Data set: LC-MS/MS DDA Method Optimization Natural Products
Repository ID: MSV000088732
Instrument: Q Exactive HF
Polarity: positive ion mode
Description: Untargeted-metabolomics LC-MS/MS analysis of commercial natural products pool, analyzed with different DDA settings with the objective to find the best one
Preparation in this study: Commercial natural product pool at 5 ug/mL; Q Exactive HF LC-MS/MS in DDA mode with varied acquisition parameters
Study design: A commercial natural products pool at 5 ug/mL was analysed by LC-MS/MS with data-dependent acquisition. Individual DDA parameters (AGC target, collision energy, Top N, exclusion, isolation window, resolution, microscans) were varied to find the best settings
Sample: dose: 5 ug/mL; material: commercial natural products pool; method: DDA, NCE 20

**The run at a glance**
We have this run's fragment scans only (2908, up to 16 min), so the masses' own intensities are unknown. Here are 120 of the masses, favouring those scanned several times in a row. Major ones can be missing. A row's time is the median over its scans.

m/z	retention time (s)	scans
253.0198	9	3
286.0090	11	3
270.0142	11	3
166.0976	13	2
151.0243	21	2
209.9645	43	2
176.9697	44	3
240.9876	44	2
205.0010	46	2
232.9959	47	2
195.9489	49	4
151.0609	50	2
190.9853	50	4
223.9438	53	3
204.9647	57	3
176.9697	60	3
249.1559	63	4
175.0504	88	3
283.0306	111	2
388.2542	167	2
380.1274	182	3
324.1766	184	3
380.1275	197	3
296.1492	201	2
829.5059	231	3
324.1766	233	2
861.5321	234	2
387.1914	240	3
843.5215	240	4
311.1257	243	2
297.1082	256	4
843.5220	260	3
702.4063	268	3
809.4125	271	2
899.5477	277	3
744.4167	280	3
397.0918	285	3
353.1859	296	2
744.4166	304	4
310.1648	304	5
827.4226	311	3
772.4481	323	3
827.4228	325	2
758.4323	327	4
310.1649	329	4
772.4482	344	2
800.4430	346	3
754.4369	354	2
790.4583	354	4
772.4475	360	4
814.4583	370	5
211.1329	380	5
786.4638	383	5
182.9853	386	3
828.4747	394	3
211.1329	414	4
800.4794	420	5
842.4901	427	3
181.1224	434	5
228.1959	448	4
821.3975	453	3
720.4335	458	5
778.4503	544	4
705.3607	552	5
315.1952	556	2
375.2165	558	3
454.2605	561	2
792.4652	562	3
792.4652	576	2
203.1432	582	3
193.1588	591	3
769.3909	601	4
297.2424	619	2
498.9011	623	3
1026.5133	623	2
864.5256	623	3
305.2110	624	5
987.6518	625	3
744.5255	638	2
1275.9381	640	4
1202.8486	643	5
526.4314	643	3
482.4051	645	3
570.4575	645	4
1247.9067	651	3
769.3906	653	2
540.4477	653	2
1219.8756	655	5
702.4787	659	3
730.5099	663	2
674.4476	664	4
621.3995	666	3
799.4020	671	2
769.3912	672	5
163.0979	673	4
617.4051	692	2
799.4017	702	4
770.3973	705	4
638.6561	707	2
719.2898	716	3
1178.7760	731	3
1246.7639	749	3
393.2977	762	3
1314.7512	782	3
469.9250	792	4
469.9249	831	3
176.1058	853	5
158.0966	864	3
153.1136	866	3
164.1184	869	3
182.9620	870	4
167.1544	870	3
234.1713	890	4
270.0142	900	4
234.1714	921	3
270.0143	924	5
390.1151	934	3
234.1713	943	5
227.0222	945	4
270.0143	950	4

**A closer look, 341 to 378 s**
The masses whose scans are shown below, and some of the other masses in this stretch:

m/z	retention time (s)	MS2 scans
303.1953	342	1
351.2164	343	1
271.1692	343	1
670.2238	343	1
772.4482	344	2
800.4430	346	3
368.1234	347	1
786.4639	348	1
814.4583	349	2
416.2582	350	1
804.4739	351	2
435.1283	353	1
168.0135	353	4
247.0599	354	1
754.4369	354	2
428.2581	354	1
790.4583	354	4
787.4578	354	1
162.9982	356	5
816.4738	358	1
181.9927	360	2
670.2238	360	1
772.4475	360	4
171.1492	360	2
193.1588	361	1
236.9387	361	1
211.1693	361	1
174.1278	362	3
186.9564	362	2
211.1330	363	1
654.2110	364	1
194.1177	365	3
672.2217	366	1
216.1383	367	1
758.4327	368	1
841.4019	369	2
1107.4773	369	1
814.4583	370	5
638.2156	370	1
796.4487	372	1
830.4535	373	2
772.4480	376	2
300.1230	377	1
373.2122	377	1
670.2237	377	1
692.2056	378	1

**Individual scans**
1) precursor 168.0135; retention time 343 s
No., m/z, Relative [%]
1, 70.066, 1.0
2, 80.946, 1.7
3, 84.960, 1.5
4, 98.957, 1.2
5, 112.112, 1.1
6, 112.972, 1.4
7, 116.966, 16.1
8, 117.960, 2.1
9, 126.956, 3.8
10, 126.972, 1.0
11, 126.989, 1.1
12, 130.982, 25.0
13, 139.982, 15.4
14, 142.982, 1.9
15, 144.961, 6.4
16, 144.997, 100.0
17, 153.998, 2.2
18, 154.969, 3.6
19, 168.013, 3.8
Reads as inorganic or metal-containing ion. Confidence 0.80.

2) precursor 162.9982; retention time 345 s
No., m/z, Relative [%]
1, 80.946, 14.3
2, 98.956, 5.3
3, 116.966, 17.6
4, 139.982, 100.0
Reads as inorganic or metal-containing ion. Confidence 0.80.

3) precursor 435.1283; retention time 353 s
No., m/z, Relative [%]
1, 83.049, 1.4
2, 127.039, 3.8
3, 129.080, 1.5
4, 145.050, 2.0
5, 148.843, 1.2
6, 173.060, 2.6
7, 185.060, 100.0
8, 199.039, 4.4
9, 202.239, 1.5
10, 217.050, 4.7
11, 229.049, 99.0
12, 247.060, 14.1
Composition C21H23O10+; not identified further. Confidence 0.93.
Fragment ions: 247.060 C13H11O5+ (C8H12O5 lost); 229.049 C13H9O4+; 217.050 C12H9O4+; 199.039 C12H7O3+; 185.060 C12H9O2+

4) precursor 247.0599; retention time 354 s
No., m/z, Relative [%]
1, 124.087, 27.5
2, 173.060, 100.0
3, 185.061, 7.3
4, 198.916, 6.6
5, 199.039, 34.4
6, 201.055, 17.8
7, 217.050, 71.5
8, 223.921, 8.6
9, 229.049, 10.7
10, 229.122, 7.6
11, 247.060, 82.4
Likely formula C13H10O5 ([M+H]+, ion C13H11O5+). Confidence 0.89.
Fragment ions: 247.060 C13H11O5+ (precursor); 229.049 C13H9O4+ (H2O lost); 217.050 C12H9O4+ (CH2O lost); 201.055 C12H9O3+ (CH2O2 lost); 199.039 C12H7O3+ (CH4O2 lost); 185.061 C12H9O2+ (CH2O3 lost); 173.060 C11H9O2+ (C2H2O3 lost)
Possible structures for C13H10O5 [M+H]+ (probability): O=C1OCC2C(=O)c3cc4c(cc3CC12)OCO4: 41%; O=C1OCC2C3OC(c4cc5c(cc43)OCO5)C12: 14%; O=C1OCCC12Cc1cc3c(cc1C2=O)OCO3: 3%; none of these: 42%

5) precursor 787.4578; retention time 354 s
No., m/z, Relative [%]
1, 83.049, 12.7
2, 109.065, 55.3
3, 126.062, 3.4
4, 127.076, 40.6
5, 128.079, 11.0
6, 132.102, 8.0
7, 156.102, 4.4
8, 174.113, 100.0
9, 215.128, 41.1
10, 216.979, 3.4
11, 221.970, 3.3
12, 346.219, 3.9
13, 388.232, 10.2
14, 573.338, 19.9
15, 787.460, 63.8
Likely formula C39H66N2O14 ([M+H]+, ion C39H67N2O14+). Confidence 0.81.
Fragment ions: 787.460 C39H67N2O14+ (precursor); 573.338 C28H49N2O10+; 388.232 C19H34NO7+; 215.128 C11H19O4+; 174.113 C8H16NO3+; 156.102 C8H14NO2+; 132.102 C6H14NO2+; 127.076 C7H11O2+; 109.065 C7H9O+; 83.049 C5H7O+

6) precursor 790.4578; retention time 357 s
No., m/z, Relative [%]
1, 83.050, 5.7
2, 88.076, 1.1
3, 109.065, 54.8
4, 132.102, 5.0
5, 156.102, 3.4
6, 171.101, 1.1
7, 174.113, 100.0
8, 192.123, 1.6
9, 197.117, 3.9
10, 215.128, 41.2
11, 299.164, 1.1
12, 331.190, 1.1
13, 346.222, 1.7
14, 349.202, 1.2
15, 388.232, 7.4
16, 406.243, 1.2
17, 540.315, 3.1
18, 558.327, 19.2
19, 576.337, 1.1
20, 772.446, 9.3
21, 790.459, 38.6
Likely formula C39H67NO15 ([M+H]+, ion C39H68NO15+). Confidence 0.98. Likely class: Fatty Acyls.
Fragment ions: 790.459 C39H68NO15+ (precursor); 558.327 C28H48NO10+; 388.232 C19H34NO7+; 215.128 C11H19O4+; 174.113 C8H16NO3+; 132.102 C6H14NO2+; 109.065 C7H9O+; 83.050 C5H7O+

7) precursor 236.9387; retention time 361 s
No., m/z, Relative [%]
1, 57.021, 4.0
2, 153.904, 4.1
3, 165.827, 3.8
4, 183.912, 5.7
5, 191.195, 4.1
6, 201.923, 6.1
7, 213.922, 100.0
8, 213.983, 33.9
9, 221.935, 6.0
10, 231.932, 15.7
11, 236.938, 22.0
Reads as inorganic or metal-containing ion. Confidence 0.80.

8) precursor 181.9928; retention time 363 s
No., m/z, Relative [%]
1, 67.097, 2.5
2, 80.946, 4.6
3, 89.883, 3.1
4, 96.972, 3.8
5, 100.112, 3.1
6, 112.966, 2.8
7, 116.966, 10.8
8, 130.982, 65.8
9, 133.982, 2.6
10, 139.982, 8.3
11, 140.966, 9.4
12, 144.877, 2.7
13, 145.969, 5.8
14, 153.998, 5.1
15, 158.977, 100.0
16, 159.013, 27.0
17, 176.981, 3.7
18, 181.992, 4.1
Reads as inorganic or metal-containing ion. Confidence 0.80.

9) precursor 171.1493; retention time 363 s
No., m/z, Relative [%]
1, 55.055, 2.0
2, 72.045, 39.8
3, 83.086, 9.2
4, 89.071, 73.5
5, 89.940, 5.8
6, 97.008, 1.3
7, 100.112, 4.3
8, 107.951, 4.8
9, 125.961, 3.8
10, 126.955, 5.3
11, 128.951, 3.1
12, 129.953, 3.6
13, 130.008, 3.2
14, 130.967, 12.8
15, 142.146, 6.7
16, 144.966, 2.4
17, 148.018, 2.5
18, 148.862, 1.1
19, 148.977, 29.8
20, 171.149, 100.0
Tentatively 3-Cyclohexyl-1,1-dimethylurea, CN(C)C(=O)NC1CCCCC1 (C9H18N2O, [M+H]+). Confidence 0.59.
Fragment ions: 171.149 C9H19N2O+ (precursor); 100.112 C6H14N+ (C3H5NO lost); 89.071 C3H9N2O+ (C6H10 lost); 83.086 C6H11+ (C3H8N2O lost); 72.045 C3H6NO+ (C6H13N lost)
Possible structures for C9H18N2O [M+H]+ (probability): 3-Cyclohexyl-1,1-dimethylurea, CN(C)C(=O)NC1CCCCC1: 59%; none of these: 41%

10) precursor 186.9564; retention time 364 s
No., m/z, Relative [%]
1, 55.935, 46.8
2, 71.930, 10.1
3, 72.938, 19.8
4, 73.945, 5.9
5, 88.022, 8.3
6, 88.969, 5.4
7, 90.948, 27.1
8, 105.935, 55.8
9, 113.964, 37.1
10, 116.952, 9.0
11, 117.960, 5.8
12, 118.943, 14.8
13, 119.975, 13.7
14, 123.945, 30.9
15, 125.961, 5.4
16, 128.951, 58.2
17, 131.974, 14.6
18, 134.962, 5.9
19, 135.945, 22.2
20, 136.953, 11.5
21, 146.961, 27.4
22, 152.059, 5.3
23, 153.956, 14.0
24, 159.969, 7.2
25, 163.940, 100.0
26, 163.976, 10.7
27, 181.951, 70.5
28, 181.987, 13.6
Reads as inorganic or metal-containing ion. Confidence 0.80.

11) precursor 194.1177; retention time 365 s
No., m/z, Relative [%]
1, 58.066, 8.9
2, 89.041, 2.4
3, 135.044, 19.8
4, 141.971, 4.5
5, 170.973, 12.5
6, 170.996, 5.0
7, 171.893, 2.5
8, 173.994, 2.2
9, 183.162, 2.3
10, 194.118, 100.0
Composition C11H16NO2+; not identified further. A better scan would help confirm this.

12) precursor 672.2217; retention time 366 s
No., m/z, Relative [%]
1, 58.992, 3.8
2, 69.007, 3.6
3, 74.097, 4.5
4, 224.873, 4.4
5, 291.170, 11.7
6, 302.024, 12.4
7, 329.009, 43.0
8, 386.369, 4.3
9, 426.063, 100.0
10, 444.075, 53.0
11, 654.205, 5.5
Ion formula probably C32H41BrN5O6+. What was isolated is the M+2 isotope of that ion.

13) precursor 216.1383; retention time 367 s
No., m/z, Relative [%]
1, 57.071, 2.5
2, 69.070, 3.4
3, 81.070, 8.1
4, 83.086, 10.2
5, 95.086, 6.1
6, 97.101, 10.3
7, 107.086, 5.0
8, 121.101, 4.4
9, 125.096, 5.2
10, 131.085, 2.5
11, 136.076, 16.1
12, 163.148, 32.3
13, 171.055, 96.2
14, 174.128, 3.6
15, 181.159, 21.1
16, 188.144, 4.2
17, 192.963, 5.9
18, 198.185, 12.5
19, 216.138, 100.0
By mass alone: 136.076 C8H10NO+, 107.086 C8H11+, 97.101 C7H13+, 95.086 C7H11+, 83.086 C6H11+, 81.070 C6H9+. Commonly read as 136.076 (tyrosine immonium), though other structures fit. No formula scored well. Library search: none.

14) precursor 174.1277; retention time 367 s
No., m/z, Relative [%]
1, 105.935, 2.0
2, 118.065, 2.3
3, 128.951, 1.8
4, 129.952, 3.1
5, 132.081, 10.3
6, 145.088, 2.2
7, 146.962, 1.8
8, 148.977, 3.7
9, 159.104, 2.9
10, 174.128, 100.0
Likely 2,2,4-Trimethyl-1,2-dihydroquinoline, CC1=CC(C)(C)Nc2ccccc21 (C12H15N, [M+H]+). Confidence 0.86. Likely class: Quinolines and derivatives.
Fragment ions: 174.128 C12H16N+ (precursor); 159.104 C11H13N+•; 145.088 C10H11N+•; 132.081 C9H10N+ (C3H6 lost); 118.065 C8H8N+ (C4H8 lost)
Possible structures for C12H15N [M+H]+ (probability): 2,2,4-Trimethyl-1,2-dihydroquinoline, CC1=CC(C)(C)Nc2ccccc21: 86%; none of these: 14%

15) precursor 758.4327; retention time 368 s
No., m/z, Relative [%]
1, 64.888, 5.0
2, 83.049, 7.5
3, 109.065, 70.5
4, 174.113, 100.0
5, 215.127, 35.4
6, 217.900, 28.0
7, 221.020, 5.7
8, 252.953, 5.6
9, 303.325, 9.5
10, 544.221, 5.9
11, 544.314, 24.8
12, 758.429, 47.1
Tentatively Leucomycin A7, CCC(=O)OC1C(C)OC(OC2C(C)OC(OC3C(CC=O)CC(C)C(O)C=CC=CCC(C)OC(=O)CC(O)C3OC)C(O)C2N(C)C)CC1(C)O or a related isomer (C38H63NO14, [M+H]+). Confidence 0.52.
Fragment ions: 758.429 C38H64NO14+ (precursor); 215.127 C11H19O4+; 174.113 C8H16NO3+; 109.065 C7H9O+; 83.049 C5H7O+
Possible structures for C38H63NO14 [M+H]+ (probability): Leucomycin A7, CCC(=O)OC1C(C)OC(OC2C(C)OC(OC3C(CC=O)CC(C)C(O)C=CC=CCC(C)OC(=O)CC(O)C3OC)C(O)C2N(C)C)CC1(C)O: 31%; none of these: 69%

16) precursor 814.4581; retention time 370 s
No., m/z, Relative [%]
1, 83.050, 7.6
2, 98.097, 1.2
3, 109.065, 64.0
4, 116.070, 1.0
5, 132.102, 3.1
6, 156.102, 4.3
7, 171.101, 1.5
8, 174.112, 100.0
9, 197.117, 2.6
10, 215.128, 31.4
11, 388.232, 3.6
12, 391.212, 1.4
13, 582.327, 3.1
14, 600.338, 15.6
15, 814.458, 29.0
Likely formula C41H67NO15 ([M+H]+, ion C41H68NO15+). Confidence 0.99. Likely class: Carboxylic acids and derivatives.
Fragment ions: 814.458 C41H68NO15+ (precursor); 600.338 C30H50NO11+; 215.128 C11H19O4+; 174.112 C8H16NO3+; 156.102 C8H14NO2+; 109.065 C7H9O+; 83.050 C5H7O+
Possible structures for C41H67NO15 [M+H]+ (probability): Leucomycin V, 3-acetate 4B-butanoate, CCCC(=O)OC1C(C)OC(OC2C(C)OC(OC3C(CC=O)CC(C)C(O)C=CC=CCC(C)OC(=O)CC(OC(C)=O)C3OC)C(O)C2N(C)C)CC1(C)O: 12%; COC1C(OC(C)=O)CC(=O)OC(C)CC=CC=CC(O)C(C)CC(CC=O)C1OC1OC(C)C(OC2CC(C)(O)C(OC(=O)C(C)C)C(C)O2)C(N(C)C)C1O (in silico): 9%; midecamycin, CCC(=O)OC1CC(=O)OC(C)CC=CC=CC(O)C(C)CC(CC=O)C(OC2OC(C)C(OC3CC(C)(O)C(OC(=O)CC)C(C)O3)C(N(C)C)C2O)C1OC: 9%; CCCC(=O)OC1C(C)OC(OC2C(C)OC(OC3C(CC=O)CC(C)C(OC(C)=O)C=CC=CCC(C)OC(=O)CC(O)C3OC)C(O)C2N(C)C)CC1(C)O: 6%; none of these: 64%

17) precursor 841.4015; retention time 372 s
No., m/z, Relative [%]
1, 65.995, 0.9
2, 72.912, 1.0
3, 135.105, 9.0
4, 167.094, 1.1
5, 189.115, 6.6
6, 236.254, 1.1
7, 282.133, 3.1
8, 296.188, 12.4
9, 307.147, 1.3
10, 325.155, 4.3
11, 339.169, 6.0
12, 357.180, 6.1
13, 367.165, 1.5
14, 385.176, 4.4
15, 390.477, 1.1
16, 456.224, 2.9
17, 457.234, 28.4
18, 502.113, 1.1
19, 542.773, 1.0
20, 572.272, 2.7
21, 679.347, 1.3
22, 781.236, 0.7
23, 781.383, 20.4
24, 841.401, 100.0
Ion formula probably C46H57N4O11+. Confidence 0.61.
Fragment ions: 841.401 C46H57N4O11+ (precursor); 781.383 C44H53N4O9+ (C2H4O2 lost); 457.234 C25H33N2O6+; 456.224 C22H34NO9+; 385.176 C21H25N2O5+; 367.165 C21H23N2O4+; 357.180 C17H27NO7+•; 339.169 C17H25NO6+•; 325.155 C19H21N2O3+; 296.188 C19H24N2O+•; 282.133 C14H20NO5+; 189.115 C12H15NO+•; 135.105 C9H13N+•
Possible structures for C46H56N4O11 [M+H]+ (probability): CCC(=O)C(O)C1CN(C=O)CCc2c([nH]c3ccccc23)C(C(=O)OC)(c2cc3c(cc2OC)N(C)C2C(O)(C(=O)OC)C(OC(C)=O)C4(CC)C=CCN5CCC32C54)C1: 21%; CCC1(O)CN2CCc3c([nH]c4ccccc34)C(C(=O)OC)(c3cc4c(cc3OC)N(C)C3C(O)(C(=O)OC)C(OC(C)=O)C5(CC)C=CCN6CCC43C65)CC(C2=O)C1O: 6%; none of these: 73%

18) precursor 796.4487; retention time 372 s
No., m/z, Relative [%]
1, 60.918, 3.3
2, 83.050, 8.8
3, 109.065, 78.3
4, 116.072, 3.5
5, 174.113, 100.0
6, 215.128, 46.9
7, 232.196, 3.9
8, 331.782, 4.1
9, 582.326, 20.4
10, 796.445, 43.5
Elutes with scan 16, and the two masses fit one molecule, C41H67NO15, as [M+H]+ there and [M+H-H2O]+ here. So this ion is probably C41H66NO14+.
Fragment ions: 796.445 C41H66NO14+ (precursor); 582.326 C30H48NO10+; 215.128 C11H19O4+; 174.113 C8H16NO3+; 109.065 C7H9O+; 83.050 C5H7O+

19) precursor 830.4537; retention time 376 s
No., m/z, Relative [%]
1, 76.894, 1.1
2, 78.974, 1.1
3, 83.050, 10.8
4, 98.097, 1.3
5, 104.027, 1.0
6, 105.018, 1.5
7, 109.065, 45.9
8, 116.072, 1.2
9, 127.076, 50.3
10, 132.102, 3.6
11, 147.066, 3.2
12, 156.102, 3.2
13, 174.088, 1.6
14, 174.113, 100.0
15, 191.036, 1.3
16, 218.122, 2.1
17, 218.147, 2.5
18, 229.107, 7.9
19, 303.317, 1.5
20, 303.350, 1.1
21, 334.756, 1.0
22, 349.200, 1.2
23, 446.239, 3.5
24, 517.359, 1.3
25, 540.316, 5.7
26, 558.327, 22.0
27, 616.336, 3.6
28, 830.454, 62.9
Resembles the [M+H]+ spectrum of Turimycin H-5 (COC1C(O)CC(=O)OC(C)CC=CC=CC(O)C(C)CC(CC=O)C1OC1OC(C)C(OC2CC(C)(O)C(OC(=O)CC(C)C)C(C)O2)C(N(C)C)C1O, m/z 786.4634); the precursor differs by +CO2. That gives C41H67NO16 ([M+H]+). Treat the relationship as a lead only.
Fragment ions: 830.454 C41H68NO16+ (precursor); 558.327 C28H48NO10+; 540.316 C28H46NO9+; 446.239 C21H36NO9+; 229.107 C11H17O5+; 174.113 C8H16NO3+; 156.102 C8H14NO2+; 132.102 C6H14NO2+; 127.076 C7H11O2+; 109.065 C7H9O+; 98.097 C6H12N+; 83.050 C5H7O+

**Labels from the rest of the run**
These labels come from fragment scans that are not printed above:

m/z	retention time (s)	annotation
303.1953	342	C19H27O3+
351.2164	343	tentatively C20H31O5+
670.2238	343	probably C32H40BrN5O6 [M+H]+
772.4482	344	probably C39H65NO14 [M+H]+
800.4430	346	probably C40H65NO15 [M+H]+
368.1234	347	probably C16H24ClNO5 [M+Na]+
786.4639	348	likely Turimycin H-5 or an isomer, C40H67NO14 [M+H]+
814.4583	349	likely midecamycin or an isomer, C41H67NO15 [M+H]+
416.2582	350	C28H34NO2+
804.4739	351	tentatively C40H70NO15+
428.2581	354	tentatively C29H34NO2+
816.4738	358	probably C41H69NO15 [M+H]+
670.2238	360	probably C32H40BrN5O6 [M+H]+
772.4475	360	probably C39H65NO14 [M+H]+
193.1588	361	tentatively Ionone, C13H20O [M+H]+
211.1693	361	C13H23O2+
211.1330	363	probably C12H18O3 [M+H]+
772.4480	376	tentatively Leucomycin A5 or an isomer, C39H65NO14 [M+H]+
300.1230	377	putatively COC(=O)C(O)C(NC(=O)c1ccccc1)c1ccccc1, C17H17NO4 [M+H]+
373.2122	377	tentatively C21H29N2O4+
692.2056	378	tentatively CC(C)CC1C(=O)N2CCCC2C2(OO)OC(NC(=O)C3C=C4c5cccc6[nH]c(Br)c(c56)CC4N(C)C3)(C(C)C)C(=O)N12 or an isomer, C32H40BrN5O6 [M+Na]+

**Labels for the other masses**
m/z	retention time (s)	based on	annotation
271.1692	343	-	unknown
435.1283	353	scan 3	C21H23O10+
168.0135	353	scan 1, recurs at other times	probably an inorganic or metal-containing ion (perhaps background, or a peak's tail)
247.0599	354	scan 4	probably C13H10O5 [M+H]+
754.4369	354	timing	probably [M+H-2H2O]+ of the molecule that gives 790.4583 (C39H67NO15)
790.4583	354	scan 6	probably C39H67NO15 [M+H]+
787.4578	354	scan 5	probably C39H66N2O14 [M+H]+
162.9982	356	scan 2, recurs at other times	probably an inorganic or metal-containing ion (perhaps background, or a peak's tail)
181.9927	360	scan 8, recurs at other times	probably an inorganic or metal-containing ion (perhaps background, or a peak's tail)
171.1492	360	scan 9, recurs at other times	tentatively 3-Cyclohexyl-1,1-dimethylurea, C9H18N2O [M+H]+ (perhaps background, or a peak's tail)
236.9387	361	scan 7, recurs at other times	probably an inorganic or metal-containing ion (perhaps background, or a peak's tail)
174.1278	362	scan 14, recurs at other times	likely 2,2,4-Trimethyl-1,2-dihydroquinoline, C12H15N [M+H]+, usually a lab contaminant (perhaps background, or a peak's tail)
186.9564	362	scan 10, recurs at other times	probably an inorganic or metal-containing ion (perhaps background, or a peak's tail)
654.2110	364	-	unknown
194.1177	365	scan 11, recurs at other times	probably C11H16NO2+ (perhaps background, or a peak's tail)
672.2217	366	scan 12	perhaps an isotope peak of C32H41BrN5O6+
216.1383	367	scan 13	unknown
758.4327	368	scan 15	tentatively Leucomycin A7 or an isomer, C38H63NO14 [M+H]+
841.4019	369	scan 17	tentatively C46H57N4O11+
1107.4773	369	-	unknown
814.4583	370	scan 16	probably C41H67NO15 [M+H]+
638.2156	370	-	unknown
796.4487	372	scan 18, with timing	probably [M+H-H2O]+ of the molecule that gives 814.4583 (C41H67NO15)
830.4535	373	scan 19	probably C41H67NO16 [M+H]+
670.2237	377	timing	probably [M+H]+ of the molecule that gives 692.2056 (C32H40BrN5O6)

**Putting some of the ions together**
- At 354 s, 2 masses probably come from one molecule, C39H67NO15: 790.4583 [M+H]+ and 754.4369 [M+H-2H2O]+.
- At 370 s, 2 masses probably come from one molecule, C41H67NO15: 814.4583 [M+H]+ and 796.4487 [M+H-H2O]+.
- At 378 s, 2 masses probably come from one molecule, tentatively CC(C)CC1C(=O)N2CCCC2C2(OO)OC(NC(=O)C3C=C4c5cccc6[nH]c(Br)c(c56)CC4N(C)C3)(C(C)C)C(=O)N12 or an isomer (C32H40BrN5O6): 692.2056 [M+Na]+ and 670.2237 [M+H]+.